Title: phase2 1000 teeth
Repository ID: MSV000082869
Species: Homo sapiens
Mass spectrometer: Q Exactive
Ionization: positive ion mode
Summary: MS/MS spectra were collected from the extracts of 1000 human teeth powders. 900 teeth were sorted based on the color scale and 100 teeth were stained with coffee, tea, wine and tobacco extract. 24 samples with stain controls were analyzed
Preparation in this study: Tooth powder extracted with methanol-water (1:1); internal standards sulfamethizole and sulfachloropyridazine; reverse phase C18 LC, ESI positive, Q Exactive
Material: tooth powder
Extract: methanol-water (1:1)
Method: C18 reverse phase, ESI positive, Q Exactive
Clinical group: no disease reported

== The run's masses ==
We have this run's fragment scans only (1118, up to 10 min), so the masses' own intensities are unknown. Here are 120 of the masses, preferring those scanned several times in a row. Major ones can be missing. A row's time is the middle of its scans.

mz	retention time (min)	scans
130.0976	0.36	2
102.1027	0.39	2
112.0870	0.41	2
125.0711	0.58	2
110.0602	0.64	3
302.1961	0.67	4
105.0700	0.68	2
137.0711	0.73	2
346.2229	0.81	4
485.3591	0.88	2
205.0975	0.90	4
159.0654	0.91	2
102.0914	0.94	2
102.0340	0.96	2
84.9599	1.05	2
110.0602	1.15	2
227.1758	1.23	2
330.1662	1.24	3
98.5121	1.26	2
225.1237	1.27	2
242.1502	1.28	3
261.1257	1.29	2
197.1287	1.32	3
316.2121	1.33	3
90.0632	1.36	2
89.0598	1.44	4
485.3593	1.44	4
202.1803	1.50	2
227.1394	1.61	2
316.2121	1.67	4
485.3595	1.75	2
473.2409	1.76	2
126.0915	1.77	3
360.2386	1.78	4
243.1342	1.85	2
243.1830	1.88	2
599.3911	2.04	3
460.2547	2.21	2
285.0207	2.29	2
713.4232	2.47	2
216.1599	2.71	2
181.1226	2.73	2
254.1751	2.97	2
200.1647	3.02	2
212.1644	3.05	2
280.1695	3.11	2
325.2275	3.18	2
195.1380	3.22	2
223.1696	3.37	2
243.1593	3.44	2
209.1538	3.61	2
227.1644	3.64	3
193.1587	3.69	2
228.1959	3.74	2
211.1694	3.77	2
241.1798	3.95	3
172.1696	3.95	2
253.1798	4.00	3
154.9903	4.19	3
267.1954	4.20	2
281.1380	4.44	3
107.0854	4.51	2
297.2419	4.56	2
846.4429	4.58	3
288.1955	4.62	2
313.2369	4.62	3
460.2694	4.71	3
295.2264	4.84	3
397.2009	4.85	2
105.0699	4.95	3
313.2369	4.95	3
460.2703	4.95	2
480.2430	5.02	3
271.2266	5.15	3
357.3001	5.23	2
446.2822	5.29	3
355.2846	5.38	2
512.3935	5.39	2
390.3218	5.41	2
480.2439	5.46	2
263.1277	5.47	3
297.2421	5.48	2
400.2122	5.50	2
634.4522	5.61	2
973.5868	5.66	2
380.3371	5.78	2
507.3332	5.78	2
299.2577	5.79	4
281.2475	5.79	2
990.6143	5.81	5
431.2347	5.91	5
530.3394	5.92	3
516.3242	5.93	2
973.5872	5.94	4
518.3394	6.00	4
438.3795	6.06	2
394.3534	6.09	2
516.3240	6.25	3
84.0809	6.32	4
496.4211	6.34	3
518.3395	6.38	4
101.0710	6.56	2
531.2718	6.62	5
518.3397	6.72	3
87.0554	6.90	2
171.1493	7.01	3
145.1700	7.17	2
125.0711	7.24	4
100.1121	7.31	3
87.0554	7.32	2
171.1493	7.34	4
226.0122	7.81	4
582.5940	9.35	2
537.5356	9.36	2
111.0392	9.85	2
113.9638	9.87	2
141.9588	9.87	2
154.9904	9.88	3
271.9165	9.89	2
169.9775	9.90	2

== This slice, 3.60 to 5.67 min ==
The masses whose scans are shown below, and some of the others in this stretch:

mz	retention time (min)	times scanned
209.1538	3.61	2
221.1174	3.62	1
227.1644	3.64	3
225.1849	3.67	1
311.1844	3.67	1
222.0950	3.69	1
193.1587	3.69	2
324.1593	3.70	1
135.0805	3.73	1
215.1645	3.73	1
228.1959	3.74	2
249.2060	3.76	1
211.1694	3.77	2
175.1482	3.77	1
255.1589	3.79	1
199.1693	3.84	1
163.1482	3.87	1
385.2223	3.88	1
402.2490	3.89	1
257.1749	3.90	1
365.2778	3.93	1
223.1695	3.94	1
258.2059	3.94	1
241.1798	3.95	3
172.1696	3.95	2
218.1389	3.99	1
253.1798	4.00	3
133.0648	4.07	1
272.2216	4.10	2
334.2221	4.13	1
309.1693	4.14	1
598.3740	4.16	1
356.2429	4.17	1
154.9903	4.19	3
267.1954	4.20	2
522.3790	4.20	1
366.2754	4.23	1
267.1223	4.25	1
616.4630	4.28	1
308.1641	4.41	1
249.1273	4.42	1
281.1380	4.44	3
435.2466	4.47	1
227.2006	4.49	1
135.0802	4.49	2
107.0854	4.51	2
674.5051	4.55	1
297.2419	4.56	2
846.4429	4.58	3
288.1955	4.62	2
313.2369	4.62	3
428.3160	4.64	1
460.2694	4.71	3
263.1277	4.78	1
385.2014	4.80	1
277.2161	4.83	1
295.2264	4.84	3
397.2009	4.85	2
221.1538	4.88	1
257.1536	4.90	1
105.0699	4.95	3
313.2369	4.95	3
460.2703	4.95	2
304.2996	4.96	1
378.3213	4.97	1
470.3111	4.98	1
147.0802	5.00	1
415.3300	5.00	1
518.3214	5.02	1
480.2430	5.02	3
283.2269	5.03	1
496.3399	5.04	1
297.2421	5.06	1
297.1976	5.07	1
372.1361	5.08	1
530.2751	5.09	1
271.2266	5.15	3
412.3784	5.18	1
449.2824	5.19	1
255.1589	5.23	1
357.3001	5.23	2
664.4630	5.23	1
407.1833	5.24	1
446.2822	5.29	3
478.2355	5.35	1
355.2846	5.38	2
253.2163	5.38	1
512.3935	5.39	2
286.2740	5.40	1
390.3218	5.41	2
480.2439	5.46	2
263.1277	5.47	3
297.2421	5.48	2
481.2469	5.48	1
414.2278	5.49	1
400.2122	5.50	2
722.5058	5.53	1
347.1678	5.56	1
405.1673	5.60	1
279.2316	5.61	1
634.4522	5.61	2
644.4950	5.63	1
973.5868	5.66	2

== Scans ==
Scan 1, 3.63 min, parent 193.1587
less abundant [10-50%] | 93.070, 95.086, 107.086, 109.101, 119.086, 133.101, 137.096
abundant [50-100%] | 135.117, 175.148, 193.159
Composition C13H21O+; not identified further.
Fragment ions:
m/z 193.159 C13H21O+ precursor
m/z 175.148 C13H19+ loss of H2O
m/z 137.096 C9H13O+ loss of C4H8
m/z 135.117 C10H15+ loss of C3H6O
m/z 133.101 C10H13+ loss of C3H8O
m/z 119.086 C9H11+ loss of C4H10O
m/z 109.101 C8H13+ loss of C5H8O
m/z 107.086 C8H11+ loss of C5H10O
m/z 95.086 C7H11+ loss of C6H10O
m/z 93.070 C7H9+ loss of C6H12O

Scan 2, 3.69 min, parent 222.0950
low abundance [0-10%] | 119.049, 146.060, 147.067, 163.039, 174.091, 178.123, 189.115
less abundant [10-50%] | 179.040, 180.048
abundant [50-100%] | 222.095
Likely formula C12H15NOS ([M+H]+, ion C12H16NOS+).
Fragment ions:
m/z 222.095 C12H16NOS+ precursor
m/z 189.115 C12H15NO+•
m/z 180.048 C9H10NOS+ loss of C3H6
m/z 179.040 C9H9NOS+•
m/z 178.123 C11H16NO+ loss of CS
m/z 174.091 C11H12NO+ loss of CH4S
m/z 147.067 C9H9NO+•
m/z 146.060 C9H8NO+ loss of C3H8S
m/z 119.049 C8H7O+ loss of C4H9NS

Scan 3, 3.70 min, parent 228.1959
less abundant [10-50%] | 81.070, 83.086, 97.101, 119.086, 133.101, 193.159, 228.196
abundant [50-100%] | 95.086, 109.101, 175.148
Composition C13H26NO2+; not identified further. Class: Fatty Acyls.
Fragment ions:
m/z 228.196 C13H26NO2+ precursor
m/z 193.159 C13H21O+ loss of H2O + NH3
m/z 175.148 C13H19+ loss of 2 H2O + NH3
m/z 133.101 C10H13+
m/z 119.086 C9H11+
m/z 109.101 C8H13+ loss of C5H13NO2
m/z 97.101 C7H13+ loss of C6H13NO2
m/z 95.086 C7H11+ loss of C6H15NO2
m/z 83.086 C6H11+ loss of C7H15NO2
m/z 81.070 C6H9+ loss of C7H17NO2

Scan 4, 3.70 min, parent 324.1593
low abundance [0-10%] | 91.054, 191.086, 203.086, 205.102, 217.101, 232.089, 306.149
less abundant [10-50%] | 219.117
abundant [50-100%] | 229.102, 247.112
Composition C20H22NO3+; not identified further.
Fragment ions:
m/z 306.149 C20H20NO2+ loss of H2O
m/z 247.112 C18H15O+ loss of C2H7NO2
m/z 229.102 C18H13+
m/z 219.117 C17H15+ loss of C3H7NO3
m/z 217.101 C17H13+ loss of C3H9NO3
m/z 205.102 C16H13+ loss of C4H9NO3
m/z 203.086 C16H11+ loss of C4H11NO3

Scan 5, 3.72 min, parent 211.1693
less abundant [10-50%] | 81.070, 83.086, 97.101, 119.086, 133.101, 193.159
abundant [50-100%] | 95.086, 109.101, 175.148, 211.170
Composition C13H23O2+; not identified further.
Fragment ions:
m/z 211.170 C13H23O2+ precursor
m/z 193.159 C13H21O+ loss of H2O
m/z 175.148 C13H19+ loss of 2 H2O
m/z 133.101 C10H13+
m/z 109.101 C8H13+ loss of C5H10O2
m/z 97.101 C7H13+ loss of C6H10O2
m/z 95.086 C7H11+ loss of C6H12O2
m/z 83.086 C6H11+ loss of C7H12O2
m/z 81.070 C6H9+ loss of C7H14O2

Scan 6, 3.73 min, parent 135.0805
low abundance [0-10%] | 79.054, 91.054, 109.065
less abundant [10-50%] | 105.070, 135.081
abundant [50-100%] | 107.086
Composition C9H11O+; not identified further.
Fragment ions:
m/z 135.081 C9H11O+ precursor
m/z 109.065 C7H9O+ loss of C2H2
m/z 107.086 C8H11+ loss of CO
m/z 105.070 C8H9+ loss of CH2O
m/z 91.054 C7H7+ loss of C2H4O

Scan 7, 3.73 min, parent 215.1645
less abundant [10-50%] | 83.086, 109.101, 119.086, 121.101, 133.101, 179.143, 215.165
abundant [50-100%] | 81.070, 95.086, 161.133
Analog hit: 3-Hydroxydecanoic acid | CCCCCCCC(O)CC(=O)O | [M+H]+ | delta +26.0157 | +C2H2. Likely C12H22O3, observed as [M+H]+. Suggests C2H2 more (two carbons and a double bond). Treat the relationship as a lead only.
Fragment ions:
m/z 215.165 C12H23O3+ precursor
m/z 179.143 C12H19O+ loss of 2 H2O
m/z 161.133 C12H17+ loss of 3 H2O
m/z 133.101 C10H13+
m/z 121.101 C9H13+
m/z 119.086 C9H11+
m/z 109.101 C8H13+ loss of C4H10O3
m/z 95.086 C7H11+ loss of C5H12O3
m/z 83.086 C6H11+ loss of C6H12O3
m/z 81.070 C6H9+ loss of C6H14O3

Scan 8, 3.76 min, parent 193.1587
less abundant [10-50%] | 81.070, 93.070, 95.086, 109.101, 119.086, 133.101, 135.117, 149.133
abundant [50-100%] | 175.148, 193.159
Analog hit: FA 14:1 | [M+H-H2O]+ | delta -16.0313 | -CH4. Ion formula C13H21O+. The link is tentative.
Fragment ions:
m/z 193.159 C13H21O+ precursor
m/z 175.148 C13H19+ loss of H2O
m/z 149.133 C11H17+ loss of C2H4O
m/z 135.117 C10H15+ loss of C3H6O
m/z 133.101 C10H13+ loss of C3H8O
m/z 119.086 C9H11+ loss of C4H10O
m/z 109.101 C8H13+ loss of C5H8O
m/z 95.086 C7H11+ loss of C6H10O
m/z 93.070 C7H9+ loss of C6H12O
m/z 81.070 C6H9+ loss of C7H12O

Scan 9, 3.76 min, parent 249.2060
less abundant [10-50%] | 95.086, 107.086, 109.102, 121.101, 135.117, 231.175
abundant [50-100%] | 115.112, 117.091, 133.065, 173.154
Likely formula C13H28O4 ([M+H]+, ion C13H29O4+). Class: Organooxygen compounds.
Fragment ions:
m/z 173.154 C10H21O2+ loss of C3H8O2
m/z 135.117 C10H15+
m/z 121.101 C9H13+
m/z 117.091 C6H13O2+ loss of C7H16O2
m/z 115.112 C7H15O+ loss of C6H14O3
m/z 109.102 C8H13+
m/z 107.086 C8H11+
m/z 95.086 C7H11+

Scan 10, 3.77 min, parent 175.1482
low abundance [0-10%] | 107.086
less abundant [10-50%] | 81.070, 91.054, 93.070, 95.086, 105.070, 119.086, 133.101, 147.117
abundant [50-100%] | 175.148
Composition C13H19+; not identified further.
Fragment ions:
m/z 175.148 C13H19+ precursor
m/z 147.117 C11H15+ loss of C2H4
m/z 133.101 C10H13+ loss of C3H6
m/z 119.086 C9H11+ loss of C4H8
m/z 107.086 C8H11+ loss of C5H8
m/z 105.070 C8H9+ loss of C5H10
m/z 95.086 C7H11+ loss of C6H8
m/z 93.070 C7H9+ loss of C6H10
m/z 91.054 C7H7+ loss of C6H12
m/z 81.070 C6H9+ loss of C7H10
Chance of each structure for C13H20O [M+H-H2O]+:
0.12 2,5,5-trimethyl-1,3,6,7-tetrahydronaphthalen-2-ol, CC1(O)CC=C2C(=CCCC2(C)C)C1
0.03 CC1=CC2=CC(O)CC(C)(C)C2CC1 (in silico)
0.85 other

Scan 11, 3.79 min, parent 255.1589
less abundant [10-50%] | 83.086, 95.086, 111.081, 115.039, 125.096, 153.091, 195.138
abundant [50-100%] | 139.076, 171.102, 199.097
Composition C14H23O4+; not identified further.
Fragment ions:
m/z 199.097 C10H15O4+ loss of C4H8
m/z 195.138 C12H19O2+ loss of C2H4O2
m/z 171.102 C9H15O3+ loss of C5H8O
m/z 153.091 C9H13O2+ loss of C5H10O2
m/z 139.076 C8H11O2+ loss of C6H12O2
m/z 125.096 C8H13O+ loss of C6H10O3
m/z 115.039 C5H7O3+ loss of C9H16O
m/z 111.081 C7H11O+ loss of C7H12O3
m/z 95.086 C7H11+ loss of C7H12O4
m/z 83.086 C6H11+ loss of C8H12O4

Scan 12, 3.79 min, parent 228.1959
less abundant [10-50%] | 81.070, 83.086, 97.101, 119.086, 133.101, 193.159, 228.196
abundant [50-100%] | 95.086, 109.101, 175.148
Composition C13H26NO2+; not identified further. Class: Fatty Acyls.
Fragment ions:
m/z 228.196 C13H26NO2+ precursor
m/z 193.159 C13H21O+ loss of H2O + NH3
m/z 175.148 C13H19+ loss of 2 H2O + NH3
m/z 133.101 C10H13+
m/z 119.086 C9H11+
m/z 109.101 C8H13+ loss of C5H13NO2
m/z 97.101 C7H13+ loss of C6H13NO2
m/z 95.086 C7H11+ loss of C6H15NO2
m/z 83.086 C6H11+ loss of C7H15NO2
m/z 81.070 C6H9+ loss of C7H17NO2

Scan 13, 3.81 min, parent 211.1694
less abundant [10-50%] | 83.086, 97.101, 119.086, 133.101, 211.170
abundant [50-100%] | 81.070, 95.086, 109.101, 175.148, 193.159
Level 3: related to the [M+H-H2O]+ ion of 3-hydroxylauric acid, CCCCCCCCCC(O)CC(=O)O, with +C (+12.0000 Da). That gives C13H23O2+. The link is tentative.
Fragment ions:
m/z 211.170 C13H23O2+ precursor
m/z 193.159 C13H21O+ loss of H2O
m/z 175.148 C13H19+ loss of 2 H2O
m/z 133.101 C10H13+
m/z 109.101 C8H13+ loss of C5H10O2
m/z 97.101 C7H13+ loss of C6H10O2
m/z 95.086 C7H11+ loss of C6H12O2
m/z 83.086 C6H11+ loss of C7H12O2
m/z 81.070 C6H9+ loss of C7H14O2

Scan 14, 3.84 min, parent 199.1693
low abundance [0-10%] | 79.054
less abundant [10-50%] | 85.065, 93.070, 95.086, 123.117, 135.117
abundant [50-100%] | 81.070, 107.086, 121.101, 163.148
Likely formula C12H22O2 ([M+H]+, ion C12H23O2+).
Fragment ions:
m/z 163.148 C12H19+ loss of 2 H2O
m/z 135.117 C10H15+
m/z 123.117 C9H15+ loss of C3H8O2
m/z 121.101 C9H13+
m/z 107.086 C8H11+
m/z 95.086 C7H11+ loss of C5H12O2
m/z 93.070 C7H9+
m/z 85.065 C5H9O+ loss of C7H14O
m/z 81.070 C6H9+ loss of C6H14O2
m/z 79.054 C6H7+

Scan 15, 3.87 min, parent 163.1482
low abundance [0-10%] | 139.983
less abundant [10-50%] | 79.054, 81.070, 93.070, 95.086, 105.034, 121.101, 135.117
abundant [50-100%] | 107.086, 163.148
Comes out with scan 14, and together they fit one molecule, C12H22O2, as [M+H]+ there and [M+H-2H2O]+ here. That would make the ion C12H19+.
Fragment ions:
m/z 163.148 C12H19+ precursor
m/z 135.117 C10H15+ loss of C2H4
m/z 121.101 C9H13+ loss of C3H6
m/z 107.086 C8H11+ loss of C4H8
m/z 95.086 C7H11+ loss of C5H8
m/z 93.070 C7H9+ loss of C5H10
m/z 81.070 C6H9+ loss of C6H10
m/z 79.054 C6H7+ loss of C6H12

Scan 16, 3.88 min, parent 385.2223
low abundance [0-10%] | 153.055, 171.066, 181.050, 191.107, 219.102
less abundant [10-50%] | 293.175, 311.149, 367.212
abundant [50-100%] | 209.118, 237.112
Composition C20H33O7+; not identified further.
Fragment ions:
m/z 367.212 C20H31O6+ loss of H2O
m/z 311.149 C16H23O6+ loss of C4H10O
m/z 293.175 C17H25O4+ loss of C3H8O3
m/z 237.112 C13H17O4+ loss of C7H16O3
m/z 209.118 C12H17O3+ loss of C8H16O4
m/z 191.107 C12H15O2+ loss of C8H18O5
m/z 181.050 C9H9O4+
m/z 171.066 C8H11O4+
m/z 153.055 C8H9O3+

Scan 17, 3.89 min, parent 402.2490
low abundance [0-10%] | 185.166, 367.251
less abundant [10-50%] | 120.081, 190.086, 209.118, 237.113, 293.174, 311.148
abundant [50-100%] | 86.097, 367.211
Composition C20H36NO7+; not identified further. This ion alone may not settle the call.
Fragment ions:
m/z 367.211 C20H31O6+ loss of H2O + NH3
m/z 293.174 C17H25O4+
m/z 209.118 C12H17O3+ loss of C8H19NO4
m/z 190.086 C11H12NO2+

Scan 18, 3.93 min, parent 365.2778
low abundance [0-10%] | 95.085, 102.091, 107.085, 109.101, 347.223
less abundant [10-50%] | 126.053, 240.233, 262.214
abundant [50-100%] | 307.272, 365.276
Lauramidopropyl betaine, CCCCCCCCCCCC(=O)NCCC[N+](C)(C)CC(=O)[O-] or a close isomer (C19H38N2O3, [M+Na]+). Class: Carboxylic acids and derivatives.
Fragment ions:
m/z 365.276 C19H38N2NaO3+ precursor
m/z 307.272 C17H36N2NaO+ loss of C2H2O2
m/z 262.214 C15H29NNaO+ loss of C4H9NO2
m/z 240.233 C15H30NO+ loss of C4H8NNaO2
m/z 126.053 C4H9NNaO2+
m/z 95.085 C7H11+

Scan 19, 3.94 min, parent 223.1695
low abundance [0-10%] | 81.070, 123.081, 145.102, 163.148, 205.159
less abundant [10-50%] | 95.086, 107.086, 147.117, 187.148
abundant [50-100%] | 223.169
Composition C14H23O2+; not identified further.
Fragment ions:
m/z 223.169 C14H23O2+ precursor
m/z 205.159 C14H21O+ loss of H2O
m/z 187.148 C14H19+ loss of 2 H2O
m/z 163.148 C12H19+ loss of C2H4O2
m/z 147.117 C11H15+ loss of C3H8O2
m/z 145.102 C11H13+
m/z 123.081 C8H11O+ loss of C6H12O
m/z 107.086 C8H11+ loss of C6H12O2
m/z 95.086 C7H11+ loss of C7H12O2
m/z 81.070 C6H9+ loss of C8H14O2

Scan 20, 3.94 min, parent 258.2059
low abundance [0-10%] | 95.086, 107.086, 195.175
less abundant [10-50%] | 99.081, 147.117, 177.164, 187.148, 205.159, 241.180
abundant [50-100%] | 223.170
Composition C14H28NO3+; not identified further.
Fragment ions:
m/z 241.180 C14H25O3+ loss of NH3
m/z 223.170 C14H23O2+ loss of H2O + NH3
m/z 205.159 C14H21O+ loss of 2 H2O + NH3
m/z 195.175 C13H23O+ loss of CH5NO2
m/z 187.148 C14H19+
m/z 177.164 C13H21+
m/z 147.117 C11H15+
m/z 107.086 C8H11+
m/z 99.081 C6H11O+ loss of C8H17NO2
m/z 95.086 C7H11+ loss of C7H17NO3

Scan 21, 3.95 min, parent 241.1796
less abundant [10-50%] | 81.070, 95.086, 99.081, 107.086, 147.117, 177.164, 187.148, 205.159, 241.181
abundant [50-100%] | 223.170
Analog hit: FA 18:2;O | [M+H]+ | delta -56.0626 | -C4H8. Likely C14H24O3, observed as [M+H]+. Likely change: C4H8 fewer (shorter chain). Treat the relationship as a lead only.
Fragment ions:
m/z 241.181 C14H25O3+ precursor
m/z 223.170 C14H23O2+ loss of H2O
m/z 205.159 C14H21O+ loss of 2 H2O
m/z 187.148 C14H19+ loss of 3 H2O
m/z 177.164 C13H21+ loss of CH2O2 + H2O
m/z 147.117 C11H15+
m/z 107.086 C8H11+ loss of C6H14O3
m/z 99.081 C6H11O+ loss of C8H14O2
m/z 95.086 C7H11+ loss of C7H14O3
m/z 81.070 C6H9+ loss of C8H16O3

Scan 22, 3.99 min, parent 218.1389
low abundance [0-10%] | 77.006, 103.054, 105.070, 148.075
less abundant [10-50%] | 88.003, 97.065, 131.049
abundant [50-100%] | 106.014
Composition C10H20NO4+; not identified further.
Fragment ions:
m/z 106.014 C2H4NO4+ loss of C8H16
m/z 105.070 C8H9+
m/z 97.065 C6H9O+ loss of C4H11NO3
m/z 88.003 C2H2NO3+ loss of C8H18O

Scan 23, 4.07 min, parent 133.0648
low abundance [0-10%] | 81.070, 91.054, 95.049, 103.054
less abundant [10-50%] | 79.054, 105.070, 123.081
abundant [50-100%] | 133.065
Composition C9H9O+; not identified further.
Fragment ions:
m/z 133.065 C9H9O+ precursor
m/z 105.070 C8H9+ loss of CO
m/z 103.054 C8H7+ loss of CH2O
m/z 79.054 C6H7+ loss of C3H2O

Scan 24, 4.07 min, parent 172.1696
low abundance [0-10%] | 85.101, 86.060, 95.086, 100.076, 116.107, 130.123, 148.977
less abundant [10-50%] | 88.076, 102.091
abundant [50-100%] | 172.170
Likely formula C10H21NO ([M+H]+, ion C10H22NO+).
Fragment ions:
m/z 172.170 C10H22NO+ precursor
m/z 116.107 C6H14NO+ loss of C4H8
m/z 102.091 C5H12NO+ loss of C5H10
m/z 88.076 C4H10NO+ loss of C6H12
m/z 85.101 C6H13+ loss of C4H9NO
Chance of each structure for C10H21NO [M+H]+:
0.20 Decanamide, CCCCCCCCCC(N)=O
0.80 other

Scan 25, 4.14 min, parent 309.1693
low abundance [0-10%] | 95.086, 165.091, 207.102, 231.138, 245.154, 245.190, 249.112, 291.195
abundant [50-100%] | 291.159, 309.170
Likely formula C17H24O5 ([M+H]+, ion C17H25O5+).
Fragment ions:
m/z 309.170 C17H25O5+ precursor
m/z 291.159 C17H23O4+ loss of H2O
m/z 249.112 C14H17O4+ loss of C3H8O
m/z 245.154 C16H21O2+ loss of CH2O2 + H2O
m/z 231.138 C15H19O2+ loss of C2H6O3
m/z 207.102 C12H15O3+ loss of C5H10O2
m/z 165.091 C10H13O2+ loss of C7H12O3
m/z 95.086 C7H11+

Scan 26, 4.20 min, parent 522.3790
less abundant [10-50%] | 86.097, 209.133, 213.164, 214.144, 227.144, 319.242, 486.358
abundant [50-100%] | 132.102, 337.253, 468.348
Leucocholic acid, CC(C)CC(NC(=O)CCC(C)C1CCC2C3C(O)CC4CC(O)CCC4(C)C3CC(O)C12C)C(=O)O or a close isomer (C30H51NO6, [M+H]+). Class: Steroids and steroid derivatives.
Fragment ions:
m/z 486.358 C30H48NO4+ loss of 2 H2O
m/z 468.348 C30H46NO3+ loss of 3 H2O
m/z 227.144 C16H19O+
m/z 214.144 C11H20NO3+
m/z 213.164 C16H21+
m/z 209.133 C16H17+
m/z 132.102 C6H14NO2+
m/z 86.097 C5H12N+
Chance of each structure for C30H51NO6 [M+H]+:
0.08 Leucocholic acid, CC(C)CC(NC(=O)CCC(C)C1CCC2C3C(O)CC4CC(O)CCC4(C)C3CC(O)C12C)C(=O)O
0.06 Ile-CA, CCC(C)C(NC(=O)CCC(C)C1CCC2C3C(O)CC4CC(O)CCC4(C)C3CC(O)C12C)C(=O)O
0.06 CC(CCC(=O)NCCCCCC(=O)O)C1CCC2C3C(O)CC4CC(O)CCC4(C)C3CC(O)C12C
0.03 CCC(C)C(NC(=O)CCC(C)C1CCC2C3CC(O)C4CC(O)CCC4(C)C3CC(O)C12C)C(=O)O
0.03 COC(=O)C(NC(=O)CCC(C)C1CCC2C3C(O)CC4CC(O)CCC4(C)C3CC(O)C12C)C(C)C
0.74 other

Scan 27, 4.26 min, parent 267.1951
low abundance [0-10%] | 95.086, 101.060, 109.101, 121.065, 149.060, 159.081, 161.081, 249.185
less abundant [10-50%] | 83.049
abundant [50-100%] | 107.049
Composition C16H27O3+; not identified further.
Fragment ions:
m/z 249.185 C16H25O2+ loss of H2O
m/z 107.049 C7H7O+ loss of C9H20O2
m/z 101.060 C5H9O2+ loss of C11H18O
m/z 83.049 C5H7O+ loss of C11H20O2

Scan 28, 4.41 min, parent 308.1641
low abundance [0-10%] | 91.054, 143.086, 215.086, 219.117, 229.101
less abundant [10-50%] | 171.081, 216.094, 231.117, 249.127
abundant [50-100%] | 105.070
Best ion formula, uncertain: C20H22NO2+.
Fragment ions:
m/z 249.127 C18H17O+ loss of C2H5NO
m/z 231.117 C18H15+ loss of C2H7NO2
m/z 216.094 C17H12+•
m/z 215.086 C17H11+
m/z 171.081 C12H11O+ loss of C8H11NO
m/z 105.070 C8H9+
m/z 91.054 C7H7+

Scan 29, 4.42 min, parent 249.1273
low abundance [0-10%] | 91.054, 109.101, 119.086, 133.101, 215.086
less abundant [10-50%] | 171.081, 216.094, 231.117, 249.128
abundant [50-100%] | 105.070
Composition C18H17O+; not identified further.
Fragment ions:
m/z 249.128 C18H17O+ precursor
m/z 231.117 C18H15+ loss of H2O
m/z 216.094 C17H12+•
m/z 215.086 C17H11+
m/z 171.081 C12H11O+ loss of C6H6
m/z 133.101 C10H13+ loss of C8H4O
m/z 119.086 C9H11+ loss of C9H6O
m/z 105.070 C8H9+ loss of C10H8O
m/z 91.054 C7H7+ loss of C11H10O

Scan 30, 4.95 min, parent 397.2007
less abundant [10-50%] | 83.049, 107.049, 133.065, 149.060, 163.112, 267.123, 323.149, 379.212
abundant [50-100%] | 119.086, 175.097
Composition C24H29O5+; not identified further. A better scan would help confirm this.
Fragment ions:
m/z 267.123 C14H19O5+ loss of C10H10
m/z 175.097 C8H15O4+
m/z 163.112 C11H15O+
m/z 149.060 C9H9O2+
m/z 133.065 C9H9O+
m/z 119.086 C9H11+
m/z 107.049 C7H7O+
m/z 83.049 C5H7O+
Chance of each structure for C24H30O6 [M+H-H2O]+:
0.17 Dimethyldibenzylidene sorbitol, Cc1ccc(C2OC3COC(c4ccc(C)c(C)c4)OC3C(C(O)CO)O2)cc1C
0.06 Cc1ccc(C)c(C2OC3COC(c4cc(C)ccc4C)OC3C(C(O)CO)O2)c1
0.77 other

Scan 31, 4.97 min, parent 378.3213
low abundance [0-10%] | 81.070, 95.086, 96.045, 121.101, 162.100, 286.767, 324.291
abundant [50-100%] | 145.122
Best ion formula, uncertain: C20H44NO5+.
Fragment ions:
m/z 145.122 C8H17O2+

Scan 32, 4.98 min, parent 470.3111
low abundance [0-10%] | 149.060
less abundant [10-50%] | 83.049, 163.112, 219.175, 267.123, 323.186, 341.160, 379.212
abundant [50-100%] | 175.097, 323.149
Likely formula C25H40O7 ([M+NH4]+, ion C25H44NO7+).
Fragment ions:
m/z 341.160 C17H25O7+ loss of C8H19N
m/z 323.186 C18H27O5+ loss of C7H17NO2
m/z 267.123 C14H19O5+
m/z 219.175 C15H23O+
m/z 175.097 C8H15O4+
m/z 163.112 C11H15O+
m/z 149.060 C9H9O2+
m/z 83.049 C5H7O+
Chance of each structure for C25H40O7 [M+NH4]+:
0.20 CCC(=O)OCC(CO)(CO)COC(=O)CCc1cc(C(C)(C)C)c(O)c(C(C)(C)C)c1 (in silico)
0.80 other

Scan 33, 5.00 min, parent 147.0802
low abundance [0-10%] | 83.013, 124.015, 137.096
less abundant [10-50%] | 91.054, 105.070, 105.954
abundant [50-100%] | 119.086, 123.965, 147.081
Composition C10H11O+; not identified further.

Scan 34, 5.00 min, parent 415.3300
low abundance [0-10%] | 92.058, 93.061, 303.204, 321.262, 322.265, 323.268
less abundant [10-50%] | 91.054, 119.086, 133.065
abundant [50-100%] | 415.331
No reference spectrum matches. Formula: undetermined. Small ions: 119.086 C9H11+, 91.054 C7H7+.

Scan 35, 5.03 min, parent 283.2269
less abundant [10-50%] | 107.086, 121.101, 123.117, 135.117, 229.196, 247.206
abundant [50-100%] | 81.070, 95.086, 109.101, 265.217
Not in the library, but it fragments like FA 18:2;O offset by -14.0157 = -CH2. Likely C17H30O3, observed as [M+H]+. Reads as one CH2 fewer (demethylated form or lower homolog). The link is tentative.
Fragment ions:
m/z 265.217 C17H29O2+ loss of H2O
m/z 247.206 C17H27O+ loss of 2 H2O
m/z 229.196 C17H25+ loss of 3 H2O
m/z 135.117 C10H15+ loss of C7H16O3
m/z 123.117 C9H15+ loss of C8H16O3
m/z 121.101 C9H13+ loss of C8H18O3
m/z 109.101 C8H13+ loss of C9H18O3
m/z 107.086 C8H11+ loss of C9H20O3
m/z 95.086 C7H11+ loss of C10H20O3
m/z 81.070 C6H9+

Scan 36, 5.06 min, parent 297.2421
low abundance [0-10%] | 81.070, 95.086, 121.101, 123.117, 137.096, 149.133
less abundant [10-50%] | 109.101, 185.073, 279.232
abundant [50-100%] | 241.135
Likely formula C18H32O3 ([M+H]+, ion C18H33O3+). Much of the strong signal is not assigned to this ion.

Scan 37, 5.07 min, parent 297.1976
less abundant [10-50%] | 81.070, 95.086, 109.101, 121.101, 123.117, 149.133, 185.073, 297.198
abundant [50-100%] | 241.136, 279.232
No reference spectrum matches. Formula: undetermined. Losses from the precursor: C4H8 to 241.136. Small ions: 149.133 C11H17+, 123.117 C9H15+, 121.101 C9H13+, 109.101 C8H13+, 95.086 C7H11+, 81.070 C6H9+.

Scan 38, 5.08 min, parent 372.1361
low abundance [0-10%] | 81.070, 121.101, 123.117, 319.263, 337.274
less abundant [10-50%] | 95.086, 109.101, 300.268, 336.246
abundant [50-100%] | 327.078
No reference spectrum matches. Formula: undetermined. Losses from the precursor: C2H7N to 327.078. Small ions: 123.117 C9H15+, 121.101 C9H13+, 109.101 C8H13+, 95.086 C7H11+, 81.070 C6H9+.

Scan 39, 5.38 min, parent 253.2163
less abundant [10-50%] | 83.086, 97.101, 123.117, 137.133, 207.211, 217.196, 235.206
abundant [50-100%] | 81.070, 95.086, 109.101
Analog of FA 20:2; mass difference -56.0626, -C4H8. Ion C16H29O2+, neutral C16H28O2. Likely change: C4H8 fewer (shorter chain). The formula is firmer than the structure.
Fragment ions:
m/z 235.206 C16H27O+ loss of H2O
m/z 217.196 C16H25+ loss of 2 H2O
m/z 137.133 C10H17+ loss of C6H12O2
m/z 123.117 C9H15+ loss of C7H14O2
m/z 109.101 C8H13+ loss of C8H16O2
m/z 97.101 C7H13+ loss of C9H16O2
m/z 95.086 C7H11+ loss of C9H18O2
m/z 83.086 C6H11+ loss of C10H18O2
m/z 81.070 C6H9+ loss of C10H20O2

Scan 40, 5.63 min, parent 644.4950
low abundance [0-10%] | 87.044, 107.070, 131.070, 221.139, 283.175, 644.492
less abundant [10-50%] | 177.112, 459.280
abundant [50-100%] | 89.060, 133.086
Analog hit: Polidocanol | CCCCCCCCCCCCOCCOCCOCCOCCOCCOCCOCCOCCOCCO | [M+NH4]+ | delta +44.0262 | +C2H4O. Likely C32H66O11, observed as [M+NH4]+. The formula is firmer than the structure.
Fragment ions:
m/z 644.492 C32H70NO11+ precursor
m/z 459.280 C20H43O11+ loss of C12H27N
m/z 283.175 C12H27O7+
m/z 221.139 C10H21O5+
m/z 177.112 C8H17O4+
m/z 133.086 C6H13O3+
m/z 131.070 C6H11O3+
m/z 107.070 C4H11O3+
m/z 89.060 C4H9O2+
m/z 87.044 C4H7O2+

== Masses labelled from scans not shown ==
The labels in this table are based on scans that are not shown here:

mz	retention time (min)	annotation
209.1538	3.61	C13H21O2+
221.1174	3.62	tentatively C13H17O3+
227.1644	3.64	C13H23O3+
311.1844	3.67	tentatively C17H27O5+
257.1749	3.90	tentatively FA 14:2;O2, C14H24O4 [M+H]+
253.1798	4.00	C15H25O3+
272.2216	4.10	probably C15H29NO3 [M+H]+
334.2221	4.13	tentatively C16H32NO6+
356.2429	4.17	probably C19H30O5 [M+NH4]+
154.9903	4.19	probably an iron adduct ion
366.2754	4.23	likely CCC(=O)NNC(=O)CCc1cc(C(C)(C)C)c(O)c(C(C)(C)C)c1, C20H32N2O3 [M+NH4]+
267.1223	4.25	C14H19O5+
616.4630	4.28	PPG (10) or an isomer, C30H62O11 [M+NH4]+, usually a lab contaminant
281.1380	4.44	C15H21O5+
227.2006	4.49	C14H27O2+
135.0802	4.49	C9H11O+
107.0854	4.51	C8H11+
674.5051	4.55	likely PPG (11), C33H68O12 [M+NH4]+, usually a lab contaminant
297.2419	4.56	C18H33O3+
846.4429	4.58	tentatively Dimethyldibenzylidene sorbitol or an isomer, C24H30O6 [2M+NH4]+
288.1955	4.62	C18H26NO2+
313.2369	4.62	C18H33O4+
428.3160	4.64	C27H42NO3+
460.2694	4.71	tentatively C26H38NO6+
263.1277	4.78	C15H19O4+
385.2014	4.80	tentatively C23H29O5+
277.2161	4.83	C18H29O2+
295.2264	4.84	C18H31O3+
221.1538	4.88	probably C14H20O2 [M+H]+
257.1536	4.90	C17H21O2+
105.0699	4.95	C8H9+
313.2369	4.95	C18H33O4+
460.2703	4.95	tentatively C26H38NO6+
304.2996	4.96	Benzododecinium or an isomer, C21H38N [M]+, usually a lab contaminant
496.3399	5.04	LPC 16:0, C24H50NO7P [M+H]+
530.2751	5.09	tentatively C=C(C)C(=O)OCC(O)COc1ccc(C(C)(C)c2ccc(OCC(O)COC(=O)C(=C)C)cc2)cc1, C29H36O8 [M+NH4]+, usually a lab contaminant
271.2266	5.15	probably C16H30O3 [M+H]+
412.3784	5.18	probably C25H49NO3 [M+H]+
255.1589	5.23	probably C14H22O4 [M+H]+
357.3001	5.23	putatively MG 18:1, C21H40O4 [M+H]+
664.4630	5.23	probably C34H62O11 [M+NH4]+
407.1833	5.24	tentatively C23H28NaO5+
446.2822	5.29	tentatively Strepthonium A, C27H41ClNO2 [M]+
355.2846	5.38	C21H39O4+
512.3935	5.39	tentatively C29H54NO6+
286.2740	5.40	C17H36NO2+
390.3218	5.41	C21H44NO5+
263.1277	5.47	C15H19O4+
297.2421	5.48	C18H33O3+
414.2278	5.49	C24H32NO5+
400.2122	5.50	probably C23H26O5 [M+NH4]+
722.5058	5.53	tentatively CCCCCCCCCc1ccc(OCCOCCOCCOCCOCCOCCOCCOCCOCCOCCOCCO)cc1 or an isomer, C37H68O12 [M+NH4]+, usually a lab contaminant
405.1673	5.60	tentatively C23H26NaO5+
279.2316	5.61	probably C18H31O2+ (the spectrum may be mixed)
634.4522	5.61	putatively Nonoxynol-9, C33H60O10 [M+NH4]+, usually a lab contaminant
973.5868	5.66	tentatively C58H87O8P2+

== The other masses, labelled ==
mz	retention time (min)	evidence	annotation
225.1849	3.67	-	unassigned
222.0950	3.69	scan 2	probably C12H15NOS [M+H]+
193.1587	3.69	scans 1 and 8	C13H21O+
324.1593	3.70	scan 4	C20H22NO3+
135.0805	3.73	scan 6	C9H11O+
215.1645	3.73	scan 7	probably C12H22O3 [M+H]+
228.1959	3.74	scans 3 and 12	C13H26NO2+
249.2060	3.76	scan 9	probably C13H28O4 [M+H]+
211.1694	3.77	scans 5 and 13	C13H23O2+
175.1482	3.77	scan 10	C13H19+
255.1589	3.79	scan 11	C14H23O4+
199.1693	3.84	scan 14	probably C12H22O2 [M+H]+
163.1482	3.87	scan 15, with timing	probably [M+H-2H2O]+ of the molecule that gives 199.1693 (C12H22O2)
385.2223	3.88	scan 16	C20H33O7+
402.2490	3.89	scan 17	probably C20H36NO7+
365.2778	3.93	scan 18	Lauramidopropyl betaine or an isomer, C19H38N2O3 [M+Na]+, usually a lab contaminant
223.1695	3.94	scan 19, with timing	probably [M+H-H2O]+ of the molecule that gives 241.1798 (C14H24O3)
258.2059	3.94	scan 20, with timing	probably [M+NH4]+ of the molecule that gives 241.1798 (C14H24O3)
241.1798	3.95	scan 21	probably C14H24O3 [M+H]+
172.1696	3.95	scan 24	probably C10H21NO [M+H]+
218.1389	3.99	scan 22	C10H20NO4+
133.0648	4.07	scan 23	C9H9O+
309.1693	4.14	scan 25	probably C17H24O5 [M+H]+
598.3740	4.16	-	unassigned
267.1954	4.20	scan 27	C16H27O3+
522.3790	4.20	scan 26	Leucocholic acid or an isomer, C30H51NO6 [M+H]+
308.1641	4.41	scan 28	tentatively C20H22NO2+
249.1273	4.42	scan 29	C18H17O+
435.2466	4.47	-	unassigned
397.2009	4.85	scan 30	probably C24H29O5+
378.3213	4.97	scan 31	tentatively C20H44NO5+
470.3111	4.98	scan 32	probably C25H40O7 [M+NH4]+
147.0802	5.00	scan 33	probably C10H11O+
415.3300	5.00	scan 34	unassigned
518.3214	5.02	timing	probably [M+Na]+ of the molecule that gives 496.3399 (LPC 16:0)
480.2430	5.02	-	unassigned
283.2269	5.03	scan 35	probably C17H30O3 [M+H]+
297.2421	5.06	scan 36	probably C18H32O3 [M+H]+ (the spectrum may be mixed)
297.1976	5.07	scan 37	unassigned
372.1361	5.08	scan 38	unassigned
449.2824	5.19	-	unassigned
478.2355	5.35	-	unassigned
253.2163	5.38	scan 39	C16H29O2+
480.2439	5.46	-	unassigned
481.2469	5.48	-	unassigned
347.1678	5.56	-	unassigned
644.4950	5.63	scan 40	probably C32H66O11 [M+NH4]+, in a PEG-type series, so probably a contaminant

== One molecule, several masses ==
- At 3.84 min, 2 masses probably come from one molecule, C12H22O2: 199.1693 [M+H]+ and 163.1482 [M+H-2H2O]+.
- At 3.95 min, 3 masses probably come from one molecule, C14H24O3: 241.1798 [M+H]+, 258.2059 [M+NH4]+ and 223.1695 [M+H-H2O]+.
- At 5.04 min, 2 masses probably come from one molecule, LPC 16:0 (C24H50NO7P): 496.3399 [M+H]+ and 518.3214 [M+Na]+.